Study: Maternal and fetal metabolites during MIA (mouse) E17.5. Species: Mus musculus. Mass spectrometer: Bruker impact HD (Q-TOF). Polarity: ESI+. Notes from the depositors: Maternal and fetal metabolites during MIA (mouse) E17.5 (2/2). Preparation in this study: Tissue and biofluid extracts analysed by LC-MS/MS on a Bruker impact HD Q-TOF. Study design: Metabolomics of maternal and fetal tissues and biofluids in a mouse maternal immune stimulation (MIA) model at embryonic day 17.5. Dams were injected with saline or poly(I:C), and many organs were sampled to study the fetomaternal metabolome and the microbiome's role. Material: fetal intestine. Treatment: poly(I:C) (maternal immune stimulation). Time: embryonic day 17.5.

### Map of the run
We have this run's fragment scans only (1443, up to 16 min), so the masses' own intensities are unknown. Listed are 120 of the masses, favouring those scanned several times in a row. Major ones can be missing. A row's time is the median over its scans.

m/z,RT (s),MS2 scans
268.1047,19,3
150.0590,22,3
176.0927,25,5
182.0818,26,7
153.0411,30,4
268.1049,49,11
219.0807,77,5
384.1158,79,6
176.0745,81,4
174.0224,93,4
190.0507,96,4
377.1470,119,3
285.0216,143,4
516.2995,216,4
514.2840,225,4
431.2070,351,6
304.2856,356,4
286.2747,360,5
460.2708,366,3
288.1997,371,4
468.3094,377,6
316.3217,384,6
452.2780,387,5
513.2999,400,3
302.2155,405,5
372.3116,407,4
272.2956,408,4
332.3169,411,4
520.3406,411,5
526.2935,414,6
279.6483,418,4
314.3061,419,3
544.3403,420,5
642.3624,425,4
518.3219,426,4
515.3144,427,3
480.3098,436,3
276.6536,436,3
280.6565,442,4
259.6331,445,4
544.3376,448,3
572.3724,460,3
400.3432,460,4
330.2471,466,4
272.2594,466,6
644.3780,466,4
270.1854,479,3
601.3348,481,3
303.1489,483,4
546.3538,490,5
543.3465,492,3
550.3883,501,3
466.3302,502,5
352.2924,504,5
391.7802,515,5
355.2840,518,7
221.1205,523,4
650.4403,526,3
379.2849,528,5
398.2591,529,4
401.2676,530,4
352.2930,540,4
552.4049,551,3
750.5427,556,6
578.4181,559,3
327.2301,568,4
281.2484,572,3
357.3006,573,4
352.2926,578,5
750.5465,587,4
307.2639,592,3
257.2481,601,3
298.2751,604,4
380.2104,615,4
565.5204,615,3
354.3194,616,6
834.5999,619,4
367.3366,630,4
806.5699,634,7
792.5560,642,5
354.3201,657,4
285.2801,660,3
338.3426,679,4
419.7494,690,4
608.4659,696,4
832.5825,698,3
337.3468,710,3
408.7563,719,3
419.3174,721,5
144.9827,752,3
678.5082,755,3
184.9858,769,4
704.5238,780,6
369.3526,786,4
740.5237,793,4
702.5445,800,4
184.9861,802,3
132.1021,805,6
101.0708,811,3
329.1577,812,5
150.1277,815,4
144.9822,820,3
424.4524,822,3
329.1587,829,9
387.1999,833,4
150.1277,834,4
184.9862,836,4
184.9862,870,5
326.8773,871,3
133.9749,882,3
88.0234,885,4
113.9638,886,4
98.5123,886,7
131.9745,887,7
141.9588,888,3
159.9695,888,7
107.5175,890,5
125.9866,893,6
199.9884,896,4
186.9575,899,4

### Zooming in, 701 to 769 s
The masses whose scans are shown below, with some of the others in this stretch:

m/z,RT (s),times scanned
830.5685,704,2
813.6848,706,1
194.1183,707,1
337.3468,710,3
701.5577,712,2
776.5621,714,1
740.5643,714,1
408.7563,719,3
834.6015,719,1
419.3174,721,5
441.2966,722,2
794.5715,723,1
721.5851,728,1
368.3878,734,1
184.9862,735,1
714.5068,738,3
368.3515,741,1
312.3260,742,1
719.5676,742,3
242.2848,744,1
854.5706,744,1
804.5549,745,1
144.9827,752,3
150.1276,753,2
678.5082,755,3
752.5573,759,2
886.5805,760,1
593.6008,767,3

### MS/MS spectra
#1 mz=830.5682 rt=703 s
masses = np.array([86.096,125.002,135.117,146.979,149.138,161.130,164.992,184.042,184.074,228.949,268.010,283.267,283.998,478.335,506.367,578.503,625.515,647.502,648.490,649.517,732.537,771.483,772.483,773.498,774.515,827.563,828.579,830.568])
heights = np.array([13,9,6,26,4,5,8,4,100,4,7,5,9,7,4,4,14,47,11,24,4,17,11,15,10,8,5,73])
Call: Ion C48H81NO8P+, likely [M+H]+ of C48H80NO8P; structure open. (p = 0.78). Class: Glycerophospholipids.
Peak assignments:
  86.096 = C5H12N+
  135.117 = C10H15+
  184.074 = C5H15NO4P+
  283.998 = C10H7NO7P+
  478.335 = C31H44NO3+
  506.367 = C33H48NO3+
  732.537 = C43H75NO6P+ loss of C5H6O2
  773.498 = C44H72NO8P+•
  830.568 = C48H81NO8P+ (precursor)

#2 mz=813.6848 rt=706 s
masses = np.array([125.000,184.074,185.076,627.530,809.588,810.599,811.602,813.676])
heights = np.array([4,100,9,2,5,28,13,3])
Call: Level 3: SM 42:2;O2 | C47H93N2O6P | [M+H]+.
Peak assignments:
  125.000 = C2H6O4P+
  184.074 = C5H15NO4P+

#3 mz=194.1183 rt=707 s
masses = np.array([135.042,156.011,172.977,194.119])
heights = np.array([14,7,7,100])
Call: Best ion formula, uncertain: C11H16NO2+. A better scan would help confirm this.

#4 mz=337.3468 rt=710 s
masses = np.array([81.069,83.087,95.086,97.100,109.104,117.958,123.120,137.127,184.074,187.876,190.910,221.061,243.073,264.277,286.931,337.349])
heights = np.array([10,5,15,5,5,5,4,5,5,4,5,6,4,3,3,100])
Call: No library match. Formula: undetermined. Low-mass fragments fit 95.086 C7H11+, 81.069 C6H9+.

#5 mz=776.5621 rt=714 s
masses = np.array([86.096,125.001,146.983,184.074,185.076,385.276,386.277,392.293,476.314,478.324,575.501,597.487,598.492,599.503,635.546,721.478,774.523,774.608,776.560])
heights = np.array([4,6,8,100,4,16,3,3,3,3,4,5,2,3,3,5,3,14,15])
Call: Best ion formula, uncertain: C45H79NO7P+. (p = 0.63).
Peak assignments:
  86.096 = C5H12N+
  125.001 = C2H6O4P+
  184.074 = C5H15NO4P+
  385.276 = C25H37O3+
  776.560 = C45H79NO7P+ (precursor)

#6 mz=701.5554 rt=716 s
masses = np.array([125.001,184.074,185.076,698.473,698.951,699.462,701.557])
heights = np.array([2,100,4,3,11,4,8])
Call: Best ion formula, uncertain: C39H78N2O6P+. A better scan would help confirm this. (p = 0.73).
Peak assignments:
  184.074 = C5H15NO4P+
  701.557 = C39H78N2O6P+ (precursor)

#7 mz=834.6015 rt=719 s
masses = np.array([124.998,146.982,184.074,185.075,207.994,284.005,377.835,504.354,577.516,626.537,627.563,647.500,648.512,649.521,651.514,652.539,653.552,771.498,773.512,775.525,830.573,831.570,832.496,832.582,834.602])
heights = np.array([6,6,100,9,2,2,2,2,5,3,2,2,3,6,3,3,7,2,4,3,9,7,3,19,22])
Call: Ion C48H85NO8P+, likely [M+H]+ of C48H84NO8P; structure open. A better scan would help confirm this. (p = 0.89).
Peak assignments:
  184.074 = C5H15NO4P+
  834.602 = C48H85NO8P+ (precursor)

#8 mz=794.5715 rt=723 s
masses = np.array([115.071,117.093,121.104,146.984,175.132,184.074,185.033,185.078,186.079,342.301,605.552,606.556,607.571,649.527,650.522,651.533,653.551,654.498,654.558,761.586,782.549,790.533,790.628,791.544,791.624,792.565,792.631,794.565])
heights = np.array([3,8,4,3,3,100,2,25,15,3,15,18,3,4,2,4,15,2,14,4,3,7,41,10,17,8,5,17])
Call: Ion formula C45H81NO8P+; adduct and structure open. (p = 0.99).
Peak assignments:
  184.074 = C5H15NO4P+
  605.552 = C39H73O4+
  653.551 = C43H73O4+
  654.558 = C39H77NO4P+
  794.565 = C45H81NO8P+ (precursor)

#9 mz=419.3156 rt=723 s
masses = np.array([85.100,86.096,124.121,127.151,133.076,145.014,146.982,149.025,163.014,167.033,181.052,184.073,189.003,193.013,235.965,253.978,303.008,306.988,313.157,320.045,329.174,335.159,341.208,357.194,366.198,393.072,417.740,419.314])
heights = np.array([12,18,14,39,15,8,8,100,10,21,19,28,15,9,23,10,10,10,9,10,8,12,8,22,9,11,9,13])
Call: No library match. Formula: undetermined. Low-mass fragments fit 133.076 C8H9N2+, 86.096 C5H12N+, 85.100 C6H13+.

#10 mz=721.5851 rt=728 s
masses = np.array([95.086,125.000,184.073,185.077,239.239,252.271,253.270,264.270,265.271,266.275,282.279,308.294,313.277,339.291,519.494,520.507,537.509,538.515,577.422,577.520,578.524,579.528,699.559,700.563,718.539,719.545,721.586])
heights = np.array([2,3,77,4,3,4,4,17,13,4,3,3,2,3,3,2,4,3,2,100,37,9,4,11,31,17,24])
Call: Ion C39H82N2O7P+, likely [M+H]+ of C39H81N2O7P; structure open. A better scan would help confirm this. (p = 0.77).
Peak assignments:
  184.073 = C5H15NO4P+
  264.270 = C18H34N+
  577.520 = C37H69O4+
  721.586 = C39H82N2O7P+ (precursor)

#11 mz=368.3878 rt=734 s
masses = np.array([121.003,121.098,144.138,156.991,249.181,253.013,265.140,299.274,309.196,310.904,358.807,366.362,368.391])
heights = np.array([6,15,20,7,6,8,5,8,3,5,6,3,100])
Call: Ion formula C24H50NO+; adduct and structure open. A better scan would help confirm this.

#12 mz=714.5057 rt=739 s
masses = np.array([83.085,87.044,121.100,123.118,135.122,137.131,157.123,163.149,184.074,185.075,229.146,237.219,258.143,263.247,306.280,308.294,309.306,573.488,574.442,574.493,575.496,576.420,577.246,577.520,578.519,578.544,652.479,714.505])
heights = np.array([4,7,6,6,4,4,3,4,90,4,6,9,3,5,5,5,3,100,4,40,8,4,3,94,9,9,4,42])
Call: Ion formula C39H73NO8P+; adduct and structure open. (p = 1.00). Class: Glycerophospholipids.
Peak assignments:
  87.044 = C4H7O2+
  123.118 = C9H15+
  163.149 = C12H19+
  184.074 = C5H15NO4P+
  306.280 = C20H36NO+
  308.294 = C20H38NO+
  573.488 = C37H65O4+
  577.520 = C37H69O4+
  714.505 = C39H73NO8P+ (precursor)

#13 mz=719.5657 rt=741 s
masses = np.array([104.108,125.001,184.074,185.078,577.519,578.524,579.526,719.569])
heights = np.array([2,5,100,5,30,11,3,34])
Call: Ion C39H80N2O7P+, likely [M+H]+ of C39H79N2O7P; structure open. (p = 0.87).
Peak assignments:
  125.001 = C2H6O4P+
  184.074 = C5H15NO4P+
  719.569 = C39H80N2O7P+ (precursor)

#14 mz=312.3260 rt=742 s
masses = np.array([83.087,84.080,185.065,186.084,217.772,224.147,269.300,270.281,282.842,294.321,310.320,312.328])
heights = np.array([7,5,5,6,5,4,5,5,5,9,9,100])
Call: Best ion formula, uncertain: C20H42NO+.

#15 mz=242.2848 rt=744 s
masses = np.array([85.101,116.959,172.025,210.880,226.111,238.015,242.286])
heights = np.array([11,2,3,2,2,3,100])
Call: Ion formula C16H36N+; adduct and structure open.

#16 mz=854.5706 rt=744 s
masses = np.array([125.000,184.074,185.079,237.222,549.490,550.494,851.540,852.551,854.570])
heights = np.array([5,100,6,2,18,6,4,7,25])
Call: Level 3: PC 42:10 | C50H80NO8P | [M+H]+.
Peak assignments:
  125.000 = C2H6O4P+
  184.074 = C5H15NO4P+
  549.490 = C35H65O4+
  854.570 = C50H81NO8P+ (precursor)

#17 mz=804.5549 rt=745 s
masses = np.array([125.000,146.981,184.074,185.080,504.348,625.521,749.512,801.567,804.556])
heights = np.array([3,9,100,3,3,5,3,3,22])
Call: [M+H]+ of PC 38:7, C46H78NO8P. (p = 0.96).
Peak assignments:
  184.074 = C5H15NO4P+
  804.556 = C46H79NO8P+ (precursor)

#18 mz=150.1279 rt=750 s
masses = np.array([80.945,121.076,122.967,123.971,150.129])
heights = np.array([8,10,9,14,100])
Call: Best ion formula, uncertain: C10H16N+.

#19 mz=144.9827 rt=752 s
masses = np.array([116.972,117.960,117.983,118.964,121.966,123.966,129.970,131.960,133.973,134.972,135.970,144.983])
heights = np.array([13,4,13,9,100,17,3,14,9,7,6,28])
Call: Reads as inorganic or metal-containing ion. A better scan would help confirm this. (p = 0.78)

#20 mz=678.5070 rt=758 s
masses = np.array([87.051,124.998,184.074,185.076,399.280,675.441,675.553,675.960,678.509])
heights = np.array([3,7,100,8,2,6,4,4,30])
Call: Lipid: PC 28:0 (C36H72NO8P, [M+H]+). Sum composition; the individual chains are not resolved.
Peak assignments:
  184.074 = C5H15NO4P+
  678.509 = C36H73NO8P+ (precursor)

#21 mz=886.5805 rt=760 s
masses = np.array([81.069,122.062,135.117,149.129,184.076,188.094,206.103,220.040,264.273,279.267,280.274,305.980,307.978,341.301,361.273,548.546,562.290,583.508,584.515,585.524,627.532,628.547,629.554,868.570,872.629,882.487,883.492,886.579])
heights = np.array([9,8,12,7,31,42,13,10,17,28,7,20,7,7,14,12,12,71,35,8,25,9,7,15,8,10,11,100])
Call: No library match. Formula: undetermined. Neutral losses: H2O to 868.570. Low-mass fragments fit 149.129 C6H17N2O2+, 135.117 C10H15+.

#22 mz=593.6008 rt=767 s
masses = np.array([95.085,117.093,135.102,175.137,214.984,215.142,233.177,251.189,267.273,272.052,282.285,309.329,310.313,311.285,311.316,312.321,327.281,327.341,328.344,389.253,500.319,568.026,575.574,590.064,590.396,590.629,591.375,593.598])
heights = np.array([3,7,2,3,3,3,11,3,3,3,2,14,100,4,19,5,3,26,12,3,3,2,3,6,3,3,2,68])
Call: Tentatively CCCCCCCCCCCCCCCCCC(=O)NCCNC(=O)CCCCCCCCCCCCCCCCC or a related isomer (C38H76N2O2, [M+H]+). A better scan would help confirm this. (p = 0.60).
Peak assignments:
  310.313 = C20H40NO+
  593.598 = C38H77N2O2+ (precursor)

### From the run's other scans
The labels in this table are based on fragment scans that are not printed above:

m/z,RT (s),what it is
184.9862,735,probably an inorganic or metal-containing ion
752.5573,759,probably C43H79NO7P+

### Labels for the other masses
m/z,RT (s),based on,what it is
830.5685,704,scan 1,probably C48H80NO8P [M+H]+
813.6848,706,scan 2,"SM 42:2;O2, C47H93N2O6P [M+H]+"
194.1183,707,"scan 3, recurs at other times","tentatively C11H16NO2+ (perhaps background, or a peak's tail)"
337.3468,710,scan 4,no label
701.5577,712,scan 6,tentatively C39H78N2O6P+
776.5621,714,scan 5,tentatively C45H79NO7P+
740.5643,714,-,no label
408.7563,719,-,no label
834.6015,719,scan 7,probably C48H84NO8P [M+H]+
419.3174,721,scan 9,no label
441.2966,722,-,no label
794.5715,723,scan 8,C45H81NO8P+
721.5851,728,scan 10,probably C39H81N2O7P [M+H]+
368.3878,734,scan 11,probably C24H50NO+
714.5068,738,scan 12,C39H73NO8P+
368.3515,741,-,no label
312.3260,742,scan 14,tentatively C20H42NO+
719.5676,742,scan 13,probably C39H79N2O7P [M+H]+
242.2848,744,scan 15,probably C16H36N+
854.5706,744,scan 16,"PC 42:10, C50H80NO8P [M+H]+"
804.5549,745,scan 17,"PC 38:7, C46H78NO8P [M+H]+"
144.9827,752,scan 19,probably an inorganic or metal-containing ion
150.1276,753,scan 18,tentatively C10H16N+
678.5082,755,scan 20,"PC 28:0, C36H72NO8P [M+H]+"
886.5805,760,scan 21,no label
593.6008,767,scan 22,"tentatively CCCCCCCCCCCCCCCCCC(=O)NCCNC(=O)CCCCCCCCCCCCCCCCC or an isomer, C38H76N2O2 [M+H]+, usually a lab contaminant"